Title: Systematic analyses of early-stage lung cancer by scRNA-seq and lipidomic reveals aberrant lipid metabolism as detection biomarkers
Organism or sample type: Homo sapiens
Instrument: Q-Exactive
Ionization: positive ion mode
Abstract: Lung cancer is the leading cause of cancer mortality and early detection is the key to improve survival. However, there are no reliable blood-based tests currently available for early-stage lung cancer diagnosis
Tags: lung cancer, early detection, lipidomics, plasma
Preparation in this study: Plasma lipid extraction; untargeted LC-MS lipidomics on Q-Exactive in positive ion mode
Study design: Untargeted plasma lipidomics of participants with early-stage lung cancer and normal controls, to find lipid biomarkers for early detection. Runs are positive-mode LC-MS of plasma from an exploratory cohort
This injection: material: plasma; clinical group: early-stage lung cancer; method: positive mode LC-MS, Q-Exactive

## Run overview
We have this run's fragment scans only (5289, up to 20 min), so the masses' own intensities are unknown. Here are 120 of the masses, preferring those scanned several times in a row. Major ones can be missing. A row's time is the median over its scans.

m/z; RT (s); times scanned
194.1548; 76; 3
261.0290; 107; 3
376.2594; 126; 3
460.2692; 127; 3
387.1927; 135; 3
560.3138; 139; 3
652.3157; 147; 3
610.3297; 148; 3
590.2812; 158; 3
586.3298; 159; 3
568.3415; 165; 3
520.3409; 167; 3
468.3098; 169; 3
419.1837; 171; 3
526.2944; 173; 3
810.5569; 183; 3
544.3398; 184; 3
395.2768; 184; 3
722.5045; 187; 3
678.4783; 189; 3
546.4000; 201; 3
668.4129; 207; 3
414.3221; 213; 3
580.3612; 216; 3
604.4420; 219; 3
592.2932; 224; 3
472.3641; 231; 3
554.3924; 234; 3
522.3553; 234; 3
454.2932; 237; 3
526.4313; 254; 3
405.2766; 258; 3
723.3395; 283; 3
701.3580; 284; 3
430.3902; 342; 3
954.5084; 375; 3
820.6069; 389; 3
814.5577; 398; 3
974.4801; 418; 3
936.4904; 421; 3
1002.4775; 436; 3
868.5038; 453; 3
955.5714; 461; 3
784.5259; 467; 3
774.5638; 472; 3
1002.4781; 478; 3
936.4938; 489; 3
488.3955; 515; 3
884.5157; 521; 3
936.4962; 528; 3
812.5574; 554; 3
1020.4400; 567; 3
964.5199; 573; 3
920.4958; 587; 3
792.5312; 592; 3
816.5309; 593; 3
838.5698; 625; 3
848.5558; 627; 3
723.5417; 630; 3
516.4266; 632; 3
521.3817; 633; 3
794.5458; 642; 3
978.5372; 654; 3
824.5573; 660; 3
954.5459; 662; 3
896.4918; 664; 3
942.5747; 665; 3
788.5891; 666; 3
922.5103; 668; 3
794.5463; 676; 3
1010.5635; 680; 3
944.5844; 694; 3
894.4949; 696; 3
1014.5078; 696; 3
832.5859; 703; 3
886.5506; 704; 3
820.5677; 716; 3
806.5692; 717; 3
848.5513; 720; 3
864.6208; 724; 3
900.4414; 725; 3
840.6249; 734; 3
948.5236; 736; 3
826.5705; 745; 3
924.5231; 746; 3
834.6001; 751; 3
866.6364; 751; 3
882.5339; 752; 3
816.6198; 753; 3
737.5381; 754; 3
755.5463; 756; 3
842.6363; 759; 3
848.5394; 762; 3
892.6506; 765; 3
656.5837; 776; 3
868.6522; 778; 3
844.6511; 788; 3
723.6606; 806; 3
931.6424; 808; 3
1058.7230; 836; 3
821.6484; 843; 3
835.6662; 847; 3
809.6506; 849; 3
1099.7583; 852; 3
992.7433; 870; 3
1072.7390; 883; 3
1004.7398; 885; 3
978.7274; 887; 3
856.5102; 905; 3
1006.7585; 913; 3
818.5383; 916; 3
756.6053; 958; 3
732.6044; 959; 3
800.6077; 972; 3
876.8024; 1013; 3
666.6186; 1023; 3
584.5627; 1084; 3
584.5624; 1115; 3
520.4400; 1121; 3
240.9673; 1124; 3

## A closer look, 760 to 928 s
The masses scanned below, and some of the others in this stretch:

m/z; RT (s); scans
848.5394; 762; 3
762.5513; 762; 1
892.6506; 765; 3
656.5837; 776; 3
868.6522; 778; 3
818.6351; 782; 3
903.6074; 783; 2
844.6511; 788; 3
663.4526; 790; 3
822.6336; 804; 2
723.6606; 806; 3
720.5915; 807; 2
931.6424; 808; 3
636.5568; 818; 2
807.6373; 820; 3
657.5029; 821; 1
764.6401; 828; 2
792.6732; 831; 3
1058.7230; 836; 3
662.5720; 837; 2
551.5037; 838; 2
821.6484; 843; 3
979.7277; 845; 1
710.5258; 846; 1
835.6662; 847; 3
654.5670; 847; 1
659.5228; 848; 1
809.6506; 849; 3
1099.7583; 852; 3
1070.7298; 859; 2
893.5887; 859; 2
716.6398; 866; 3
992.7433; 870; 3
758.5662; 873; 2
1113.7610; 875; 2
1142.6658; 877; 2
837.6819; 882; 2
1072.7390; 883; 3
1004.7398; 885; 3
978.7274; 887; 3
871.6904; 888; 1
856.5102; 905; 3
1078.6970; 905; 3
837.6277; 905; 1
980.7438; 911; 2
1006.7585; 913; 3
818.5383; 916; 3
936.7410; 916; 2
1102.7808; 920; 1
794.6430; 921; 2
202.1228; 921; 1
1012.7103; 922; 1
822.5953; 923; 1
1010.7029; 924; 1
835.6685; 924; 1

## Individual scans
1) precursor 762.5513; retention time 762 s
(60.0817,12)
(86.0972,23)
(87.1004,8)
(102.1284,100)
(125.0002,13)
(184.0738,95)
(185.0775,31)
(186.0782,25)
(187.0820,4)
By mass alone: 102.1284 C6H16N+, 86.0972 C5H12N+, 60.0817 C3H10N+. Formula: undetermined. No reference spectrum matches.

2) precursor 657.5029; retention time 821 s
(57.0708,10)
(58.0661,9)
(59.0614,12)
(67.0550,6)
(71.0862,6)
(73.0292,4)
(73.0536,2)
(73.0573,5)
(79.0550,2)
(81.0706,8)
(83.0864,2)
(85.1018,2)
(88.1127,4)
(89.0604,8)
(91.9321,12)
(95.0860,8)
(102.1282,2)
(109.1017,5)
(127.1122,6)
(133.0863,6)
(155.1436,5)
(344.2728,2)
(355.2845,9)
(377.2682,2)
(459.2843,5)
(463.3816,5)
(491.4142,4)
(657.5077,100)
Composition C39H70NaO6+; not identified further. Class: Glycerolipids.
Peaks: 57.0708 = C4H9+ | 67.0550 = C5H7+ | 71.0862 = C5H11+ | 73.0292 = C3H5O2+ | 79.0550 = C6H7+ | 81.0706 = C6H9+ | 83.0864 = C6H11+ | 85.1018 = C6H13+ | 95.0860 = C7H11+ | 109.1017 = C8H13+ | 127.1122 = C8H15O+ | 155.1436 = C10H19O+ | 463.3816 = C29H51O4+ (C10H19NaO2 lost) | 491.4142 = C31H55O4+ (C8H15NaO2 lost) | 657.5077 = C39H70NaO6+ precursor

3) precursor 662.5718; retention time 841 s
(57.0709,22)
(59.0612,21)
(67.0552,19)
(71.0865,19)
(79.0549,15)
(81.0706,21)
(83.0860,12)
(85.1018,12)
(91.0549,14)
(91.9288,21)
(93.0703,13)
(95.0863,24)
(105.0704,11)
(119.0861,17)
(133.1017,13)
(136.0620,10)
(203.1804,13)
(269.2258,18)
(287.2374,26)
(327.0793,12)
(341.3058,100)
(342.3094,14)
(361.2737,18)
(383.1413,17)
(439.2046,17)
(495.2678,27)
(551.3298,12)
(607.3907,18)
Tentative composition C41H76NO5+.
Peaks: 57.0709 = C4H9+ | 67.0552 = C5H7+ | 71.0865 = C5H11+ | 79.0549 = C6H7+ | 81.0706 = C6H9+ | 83.0860 = C6H11+ | 85.1018 = C6H13+ | 91.0549 = C7H7+ | 93.0703 = C7H9+ | 95.0863 = C7H11+ | 105.0704 = C8H9+ | 119.0861 = C9H11+ | 133.1017 = C10H13+ | 203.1804 = C15H23+ | 287.2374 = C20H31O+ | 341.3058 = C21H41O3+ | 361.2737 = C23H37O3+

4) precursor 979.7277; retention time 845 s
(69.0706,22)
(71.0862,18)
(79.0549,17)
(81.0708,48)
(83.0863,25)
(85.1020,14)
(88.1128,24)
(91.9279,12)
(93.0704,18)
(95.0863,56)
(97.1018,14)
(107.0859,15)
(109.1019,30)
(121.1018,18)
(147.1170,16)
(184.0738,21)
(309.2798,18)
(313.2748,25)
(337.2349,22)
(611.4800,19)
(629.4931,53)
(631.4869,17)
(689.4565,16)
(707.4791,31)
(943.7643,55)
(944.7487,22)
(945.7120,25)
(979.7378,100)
By mass alone: 147.1170 C11H15+, 121.1018 C9H13+, 109.1019 C8H13+, 107.0859 C8H11+, 97.1018 C7H13+, 95.0863 C7H11+, 93.0704 C7H9+, 88.1128 C5H14N+, 85.1020 C6H13+, 83.0863 C6H11+, 81.0708 C6H9+, 79.0549 C6H7+, 71.0862 C5H11+, 69.0706 C5H9+. Formula: undetermined. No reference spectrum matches.

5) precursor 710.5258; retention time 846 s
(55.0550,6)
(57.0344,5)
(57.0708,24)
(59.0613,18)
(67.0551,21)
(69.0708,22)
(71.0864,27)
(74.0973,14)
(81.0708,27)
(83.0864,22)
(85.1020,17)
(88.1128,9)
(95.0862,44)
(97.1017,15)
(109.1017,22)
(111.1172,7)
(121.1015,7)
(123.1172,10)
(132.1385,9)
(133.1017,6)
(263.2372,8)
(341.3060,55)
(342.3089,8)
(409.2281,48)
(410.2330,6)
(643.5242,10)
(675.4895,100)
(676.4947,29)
Precursor loses H2O + NH3 to 675.4895. By mass alone: 133.1017 C10H13+, 132.1385 C7H18NO+, 123.1172 C9H15+, 121.1015 C9H13+, 111.1172 C8H15+, 109.1017 C8H13+, 97.1017 C7H13+, 95.0862 C7H11+, 88.1128 C5H14N+, 85.1020 C6H13+, 83.0864 C6H11+, 81.0708 C6H9+, 74.0973 C4H12N+, 71.0864 C5H11+, 69.0708 C5H9+, 67.0551 C5H7+, 59.0613 C2H7N2+, 57.0708 C4H9+, 57.0344 C3H5O+, 55.0550 C4H7+. Formula: undetermined. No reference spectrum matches.

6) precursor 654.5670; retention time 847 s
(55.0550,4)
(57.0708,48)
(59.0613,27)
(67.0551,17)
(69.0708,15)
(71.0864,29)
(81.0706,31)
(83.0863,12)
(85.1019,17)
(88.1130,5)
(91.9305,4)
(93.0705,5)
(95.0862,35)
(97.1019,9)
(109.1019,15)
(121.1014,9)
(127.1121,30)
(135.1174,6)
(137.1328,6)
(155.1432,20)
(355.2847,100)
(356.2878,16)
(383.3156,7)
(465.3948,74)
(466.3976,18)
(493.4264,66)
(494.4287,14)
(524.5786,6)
Lipid: TG 36:1 (C39H72O6, [M+NH4]+).
Peaks: 55.0550 = C4H7+ | 57.0708 = C4H9+ | 67.0551 = C5H7+ | 69.0708 = C5H9+ | 71.0864 = C5H11+ | 81.0706 = C6H9+ | 83.0863 = C6H11+ | 85.1019 = C6H13+ | 88.1130 = C5H14N+ | 93.0705 = C7H9+ | 95.0862 = C7H11+ | 97.1019 = C7H13+ | 109.1019 = C8H13+ | 121.1014 = C9H13+ | 127.1121 = C8H15O+ | 135.1174 = C10H15+ | 137.1328 = C10H17+ | 155.1432 = C10H19O+ | 355.2847 = C21H39O4+ | 383.3156 = C23H43O4+ | 465.3948 = C29H53O4+ (C10H23NO2 lost) | 493.4264 = C31H57O4+ (C8H19NO2 lost) | 524.5786 = C35H74NO+ (C4H2O5 lost)

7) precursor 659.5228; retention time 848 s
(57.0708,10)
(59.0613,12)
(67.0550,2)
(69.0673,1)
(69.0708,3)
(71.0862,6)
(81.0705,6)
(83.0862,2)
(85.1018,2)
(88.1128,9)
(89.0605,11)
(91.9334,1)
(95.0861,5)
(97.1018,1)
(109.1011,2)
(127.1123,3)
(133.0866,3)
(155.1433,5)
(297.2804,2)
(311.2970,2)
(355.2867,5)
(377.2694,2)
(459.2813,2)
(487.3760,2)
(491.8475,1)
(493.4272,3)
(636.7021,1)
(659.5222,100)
Appears at about the same time as scan 6, and together they fit one molecule, C39H72O6, as [M+NH4]+ there and [M+Na]+ here. So this ion is probably C39H72NaO6+.
Peaks: 57.0708 = C4H9+ | 67.0550 = C5H7+ | 69.0708 = C5H9+ | 71.0862 = C5H11+ | 81.0705 = C6H9+ | 83.0862 = C6H11+ | 85.1018 = C6H13+ | 95.0861 = C7H11+ | 97.1018 = C7H13+ | 109.1011 = C8H13+ | 127.1123 = C8H15O+ | 155.1433 = C10H19O+ | 297.2804 = C19H37O2+ | 311.2970 = C20H39O2+ | 355.2867 = C21H39O4+ | 487.3760 = C29H52NaO4+ (C10H20O2 lost) | 659.5222 = C39H72NaO6+ precursor

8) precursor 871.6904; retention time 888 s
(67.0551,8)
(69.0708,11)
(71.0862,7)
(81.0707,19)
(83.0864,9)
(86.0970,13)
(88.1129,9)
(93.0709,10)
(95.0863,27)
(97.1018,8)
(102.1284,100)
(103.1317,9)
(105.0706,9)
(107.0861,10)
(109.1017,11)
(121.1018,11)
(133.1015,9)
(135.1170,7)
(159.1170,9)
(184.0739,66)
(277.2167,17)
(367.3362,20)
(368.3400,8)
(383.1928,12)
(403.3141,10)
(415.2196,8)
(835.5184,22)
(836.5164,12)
By mass alone: 159.1170 C12H15+, 135.1170 C10H15+, 133.1015 C10H13+, 121.1018 C9H13+, 109.1017 C8H13+, 107.0861 C8H11+, 105.0706 C8H9+, 102.1284 C6H16N+, 97.1018 C7H13+, 95.0863 C7H11+, 93.0709 C7H9+, 88.1129 C5H14N+, 86.0970 C5H12N+, 83.0864 C6H11+, 81.0707 C6H9+, 71.0862 C5H11+, 69.0708 C5H9+, 67.0551 C5H7+. Formula: undetermined. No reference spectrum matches.

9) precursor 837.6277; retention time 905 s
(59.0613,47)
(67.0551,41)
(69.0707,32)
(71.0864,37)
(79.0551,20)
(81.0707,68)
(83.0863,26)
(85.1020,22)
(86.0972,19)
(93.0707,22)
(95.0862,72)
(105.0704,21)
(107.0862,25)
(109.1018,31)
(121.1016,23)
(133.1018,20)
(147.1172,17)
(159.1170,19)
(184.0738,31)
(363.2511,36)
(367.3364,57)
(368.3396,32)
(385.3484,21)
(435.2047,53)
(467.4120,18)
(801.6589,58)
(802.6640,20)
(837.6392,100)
Precursor loses HCl to 801.6589. By mass alone: 159.1170 C12H15+, 147.1172 C11H15+, 133.1018 C10H13+, 121.1016 C9H13+, 109.1018 C8H13+, 107.0862 C8H11+, 105.0704 C8H9+, 95.0862 C7H11+, 93.0707 C7H9+, 86.0972 C5H12N+, 85.1020 C6H13+, 83.0863 C6H11+, 81.0707 C6H9+, 79.0551 C6H7+, 71.0864 C5H11+, 69.0707 C5H9+, 67.0551 C5H7+, 59.0613 C2H7N2+. Formula: undetermined. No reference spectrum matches.

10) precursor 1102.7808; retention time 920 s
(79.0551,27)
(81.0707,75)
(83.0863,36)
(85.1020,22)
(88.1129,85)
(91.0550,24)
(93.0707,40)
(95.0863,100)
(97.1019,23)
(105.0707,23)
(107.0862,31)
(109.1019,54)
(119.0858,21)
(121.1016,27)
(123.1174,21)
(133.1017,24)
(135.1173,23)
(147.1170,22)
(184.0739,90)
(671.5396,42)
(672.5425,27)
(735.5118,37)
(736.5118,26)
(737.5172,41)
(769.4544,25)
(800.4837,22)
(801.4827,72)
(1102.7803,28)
By mass alone: 147.1170 C11H15+, 135.1173 C10H15+, 133.1017 C10H13+, 123.1174 C9H15+, 121.1016 C9H13+, 119.0858 C9H11+, 109.1019 C8H13+, 107.0862 C8H11+, 105.0707 C8H9+, 97.1019 C7H13+, 95.0863 C7H11+, 93.0707 C7H9+, 91.0550 C7H7+, 88.1129 C5H14N+, 85.1020 C6H13+, 83.0863 C6H11+, 81.0707 C6H9+, 79.0551 C6H7+. Formula: undetermined. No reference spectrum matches.

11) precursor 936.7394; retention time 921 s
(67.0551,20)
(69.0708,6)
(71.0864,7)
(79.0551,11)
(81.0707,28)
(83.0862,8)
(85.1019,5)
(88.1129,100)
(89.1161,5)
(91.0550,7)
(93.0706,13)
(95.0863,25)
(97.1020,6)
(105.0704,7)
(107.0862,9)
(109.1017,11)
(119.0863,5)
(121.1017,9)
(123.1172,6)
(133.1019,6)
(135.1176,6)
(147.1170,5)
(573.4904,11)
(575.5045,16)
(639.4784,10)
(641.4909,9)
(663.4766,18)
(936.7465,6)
By mass alone: 135.1176 C10H15+, 133.1019 C10H13+, 123.1172 C9H15+, 121.1017 C9H13+, 119.0863 C9H11+, 109.1017 C8H13+, 107.0862 C8H11+, 105.0704 C8H9+, 97.1020 C7H13+, 95.0863 C7H11+, 93.0706 C7H9+, 91.0550 C7H7+, 88.1129 C5H14N+, 85.1019 C6H13+, 83.0862 C6H11+, 81.0707 C6H9+, 79.0551 C6H7+, 71.0864 C5H11+, 69.0708 C5H9+, 67.0551 C5H7+. Formula: undetermined. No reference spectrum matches.

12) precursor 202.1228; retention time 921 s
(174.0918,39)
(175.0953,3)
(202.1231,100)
[M+H]+ of C13H15NO; best candidate, uncertain: 6-ethoxy-2,4-dimethylquinoline, CCOc1ccc2nc(C)cc(C)c2c1.
Peaks: 174.0918 = C11H12NO+ (C2H4 lost) | 202.1231 = C13H16NO+ precursor
Ranked candidates for C13H15NO [M+H]+: 6-ethoxy-2,4-dimethylquinoline, CCOc1ccc2nc(C)cc(C)c2c1 0.66 | not listed 0.34

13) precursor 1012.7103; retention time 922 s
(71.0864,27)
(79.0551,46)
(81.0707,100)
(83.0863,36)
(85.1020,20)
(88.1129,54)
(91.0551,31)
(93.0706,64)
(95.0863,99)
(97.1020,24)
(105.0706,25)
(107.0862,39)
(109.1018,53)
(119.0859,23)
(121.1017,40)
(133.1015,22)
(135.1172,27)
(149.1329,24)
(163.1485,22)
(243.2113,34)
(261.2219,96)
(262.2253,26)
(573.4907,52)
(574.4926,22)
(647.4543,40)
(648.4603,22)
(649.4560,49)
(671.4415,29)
By mass alone: 163.1485 C12H19+, 149.1329 C11H17+, 135.1172 C10H15+, 133.1015 C10H13+, 121.1017 C9H13+, 119.0859 C9H11+, 109.1018 C8H13+, 107.0862 C8H11+, 105.0706 C8H9+, 97.1020 C7H13+, 95.0863 C7H11+, 93.0706 C7H9+, 91.0551 C7H7+, 88.1129 C5H14N+, 85.1020 C6H13+, 83.0863 C6H11+, 81.0707 C6H9+, 79.0551 C6H7+, 71.0864 C5H11+. Formula: undetermined. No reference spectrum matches.

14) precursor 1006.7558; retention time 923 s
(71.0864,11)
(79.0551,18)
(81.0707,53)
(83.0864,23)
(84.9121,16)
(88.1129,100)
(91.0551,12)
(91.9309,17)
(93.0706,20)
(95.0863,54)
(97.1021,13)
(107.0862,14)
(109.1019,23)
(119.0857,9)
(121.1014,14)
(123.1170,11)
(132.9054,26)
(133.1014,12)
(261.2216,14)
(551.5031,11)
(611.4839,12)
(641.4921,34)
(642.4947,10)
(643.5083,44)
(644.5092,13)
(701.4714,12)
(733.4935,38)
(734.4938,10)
By mass alone: 133.1014 C10H13+, 123.1170 C9H15+, 121.1014 C9H13+, 119.0857 C9H11+, 109.1019 C8H13+, 107.0862 C8H11+, 97.1021 C7H13+, 95.0863 C7H11+, 93.0706 C7H9+, 91.0551 C7H7+, 88.1129 C5H14N+, 83.0864 C6H11+, 81.0707 C6H9+, 79.0551 C6H7+, 71.0864 C5H11+. Formula: undetermined. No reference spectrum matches.

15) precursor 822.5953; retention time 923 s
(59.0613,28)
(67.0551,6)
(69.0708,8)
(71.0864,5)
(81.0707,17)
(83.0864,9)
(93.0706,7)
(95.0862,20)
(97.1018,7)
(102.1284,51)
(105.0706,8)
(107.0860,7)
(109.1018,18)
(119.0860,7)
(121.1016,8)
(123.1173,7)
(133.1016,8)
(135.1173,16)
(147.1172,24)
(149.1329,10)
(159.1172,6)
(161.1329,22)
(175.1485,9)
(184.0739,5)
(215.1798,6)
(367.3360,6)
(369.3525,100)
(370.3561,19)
By mass alone: 161.1329 C12H17+, 159.1172 C12H15+, 149.1329 C11H17+, 147.1172 C11H15+, 135.1173 C10H15+, 133.1016 C10H13+, 123.1173 C9H15+, 121.1016 C9H13+, 119.0860 C9H11+, 109.1018 C8H13+, 107.0860 C8H11+, 105.0706 C8H9+, 102.1284 C6H16N+, 97.1018 C7H13+, 95.0862 C7H11+, 93.0706 C7H9+, 83.0864 C6H11+, 81.0707 C6H9+, 71.0864 C5H11+, 69.0708 C5H9+, 67.0551 C5H7+, 59.0613 C2H7N2+. Formula: undetermined. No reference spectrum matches.

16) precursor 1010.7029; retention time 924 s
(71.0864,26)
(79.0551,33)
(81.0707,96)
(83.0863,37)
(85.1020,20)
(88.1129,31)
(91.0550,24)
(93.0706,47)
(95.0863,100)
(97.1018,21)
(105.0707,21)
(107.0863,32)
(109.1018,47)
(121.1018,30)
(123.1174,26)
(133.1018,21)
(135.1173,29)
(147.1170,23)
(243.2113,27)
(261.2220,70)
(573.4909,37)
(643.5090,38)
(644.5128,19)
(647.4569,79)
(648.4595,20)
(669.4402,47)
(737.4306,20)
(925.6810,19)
By mass alone: 147.1170 C11H15+, 135.1173 C10H15+, 133.1018 C10H13+, 123.1174 C9H15+, 121.1018 C9H13+, 109.1018 C8H13+, 107.0863 C8H11+, 105.0707 C8H9+, 97.1018 C7H13+, 95.0863 C7H11+, 93.0706 C7H9+, 91.0550 C7H7+, 88.1129 C5H14N+, 85.1020 C6H13+, 83.0863 C6H11+, 81.0707 C6H9+, 79.0551 C6H7+, 71.0864 C5H11+. Formula: undetermined. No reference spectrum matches.

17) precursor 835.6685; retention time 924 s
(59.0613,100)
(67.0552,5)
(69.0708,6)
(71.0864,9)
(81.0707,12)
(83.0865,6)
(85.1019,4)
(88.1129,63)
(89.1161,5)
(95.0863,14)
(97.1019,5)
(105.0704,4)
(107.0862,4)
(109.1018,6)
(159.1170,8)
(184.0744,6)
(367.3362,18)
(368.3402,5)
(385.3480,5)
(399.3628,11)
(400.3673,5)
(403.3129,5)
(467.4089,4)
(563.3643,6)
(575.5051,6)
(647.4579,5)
Likely the lipid SM 42:2;O2 (C47H93N2O6P, [M+Na]+). Another ion of the same compound would help confirm this.
Peaks: 59.0613 = C2H7N2+ | 67.0552 = C5H7+ | 69.0708 = C5H9+ | 71.0864 = C5H11+ | 81.0707 = C6H9+ | 83.0865 = C6H11+ | 85.1019 = C6H13+ | 88.1129 = C5H14N+ | 95.0863 = C7H11+ | 97.1019 = C7H13+ | 105.0704 = C8H9+ | 107.0862 = C8H11+ | 109.1018 = C8H13+ | 159.1170 = C12H15+

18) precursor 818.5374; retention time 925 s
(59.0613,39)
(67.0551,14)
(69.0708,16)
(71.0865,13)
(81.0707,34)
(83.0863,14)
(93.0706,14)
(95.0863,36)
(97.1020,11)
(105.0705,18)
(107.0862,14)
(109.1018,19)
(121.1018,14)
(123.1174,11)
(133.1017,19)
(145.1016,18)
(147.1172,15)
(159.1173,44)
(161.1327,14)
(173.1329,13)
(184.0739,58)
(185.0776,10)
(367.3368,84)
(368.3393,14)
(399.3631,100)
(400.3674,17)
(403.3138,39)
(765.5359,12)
By mass alone: 173.1329 C13H17+, 161.1327 C12H17+, 159.1173 C12H15+, 147.1172 C11H15+, 145.1016 C11H13+, 133.1017 C10H13+, 123.1174 C9H15+, 121.1018 C9H13+, 109.1018 C8H13+, 107.0862 C8H11+, 105.0705 C8H9+, 97.1020 C7H13+, 95.0863 C7H11+, 93.0706 C7H9+, 83.0863 C6H11+, 81.0707 C6H9+, 71.0865 C5H11+, 69.0708 C5H9+, 67.0551 C5H7+, 59.0613 C2H7N2+. Formula: undetermined. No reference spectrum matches.

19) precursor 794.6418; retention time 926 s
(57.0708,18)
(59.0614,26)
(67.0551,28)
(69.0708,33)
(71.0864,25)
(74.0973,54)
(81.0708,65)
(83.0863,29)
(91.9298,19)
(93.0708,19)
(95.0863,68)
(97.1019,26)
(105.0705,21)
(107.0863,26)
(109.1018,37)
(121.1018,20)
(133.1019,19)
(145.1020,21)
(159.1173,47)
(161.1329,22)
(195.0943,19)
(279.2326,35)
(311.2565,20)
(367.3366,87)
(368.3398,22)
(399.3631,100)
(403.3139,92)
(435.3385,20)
By mass alone: 161.1329 C12H17+, 159.1173 C12H15+, 145.1020 C11H13+, 133.1019 C10H13+, 121.1018 C9H13+, 109.1018 C8H13+, 107.0863 C8H11+, 105.0705 C8H9+, 97.1019 C7H13+, 95.0863 C7H11+, 93.0708 C7H9+, 83.0863 C6H11+, 81.0708 C6H9+, 74.0973 C4H12N+, 71.0864 C5H11+, 69.0708 C5H9+, 67.0551 C5H7+, 59.0614 C2H7N2+, 57.0708 C4H9+. Formula: undetermined. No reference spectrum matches.

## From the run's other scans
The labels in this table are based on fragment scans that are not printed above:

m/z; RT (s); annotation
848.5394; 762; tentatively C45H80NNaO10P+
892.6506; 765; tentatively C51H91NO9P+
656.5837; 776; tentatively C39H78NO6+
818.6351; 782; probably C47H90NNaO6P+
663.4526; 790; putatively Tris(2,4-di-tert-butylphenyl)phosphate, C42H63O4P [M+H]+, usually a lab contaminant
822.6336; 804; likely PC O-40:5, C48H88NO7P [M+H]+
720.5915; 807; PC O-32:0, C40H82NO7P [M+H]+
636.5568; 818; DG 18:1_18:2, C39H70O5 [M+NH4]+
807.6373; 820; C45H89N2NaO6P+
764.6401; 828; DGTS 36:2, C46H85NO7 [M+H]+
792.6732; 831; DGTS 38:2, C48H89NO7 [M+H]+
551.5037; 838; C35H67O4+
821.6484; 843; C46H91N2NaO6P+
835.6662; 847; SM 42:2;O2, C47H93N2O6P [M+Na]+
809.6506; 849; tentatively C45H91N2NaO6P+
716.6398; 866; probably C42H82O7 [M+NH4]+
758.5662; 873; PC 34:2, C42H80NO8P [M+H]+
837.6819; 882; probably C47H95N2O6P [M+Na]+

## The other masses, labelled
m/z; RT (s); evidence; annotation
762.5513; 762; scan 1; unknown
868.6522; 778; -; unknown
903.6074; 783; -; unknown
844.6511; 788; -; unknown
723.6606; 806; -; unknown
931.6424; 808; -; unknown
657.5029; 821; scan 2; C39H70NaO6+
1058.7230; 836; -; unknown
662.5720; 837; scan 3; tentatively C41H76NO5+
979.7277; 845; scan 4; unknown
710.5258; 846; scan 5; unknown
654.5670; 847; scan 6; TG 36:1, C39H72O6 [M+NH4]+
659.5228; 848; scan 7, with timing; probably [M+Na]+ of the molecule that gives 654.5670 (TG 36:1)
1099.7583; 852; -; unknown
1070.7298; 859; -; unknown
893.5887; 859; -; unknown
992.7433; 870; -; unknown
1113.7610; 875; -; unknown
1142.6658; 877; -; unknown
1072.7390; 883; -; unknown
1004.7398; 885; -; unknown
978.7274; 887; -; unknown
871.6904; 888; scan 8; unknown
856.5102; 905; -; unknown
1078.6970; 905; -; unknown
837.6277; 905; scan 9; unknown
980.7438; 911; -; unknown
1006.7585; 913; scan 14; unknown
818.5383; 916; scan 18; unknown
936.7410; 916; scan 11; unknown
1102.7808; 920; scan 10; unknown
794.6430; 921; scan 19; unknown
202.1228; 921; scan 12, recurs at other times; tentatively 6-ethoxy-2,4-dimethylquinoline, C13H15NO [M+H]+ (perhaps background, or a peak's tail)
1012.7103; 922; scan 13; unknown
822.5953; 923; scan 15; unknown
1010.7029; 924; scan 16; unknown
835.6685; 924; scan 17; likely SM 42:2;O2, C47H93N2O6P [M+Na]+

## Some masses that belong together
- At 847 s, 2 masses probably come from one molecule, TG 36:1 (C39H72O6): 654.5670 [M+NH4]+ and 659.5228 [M+Na]+.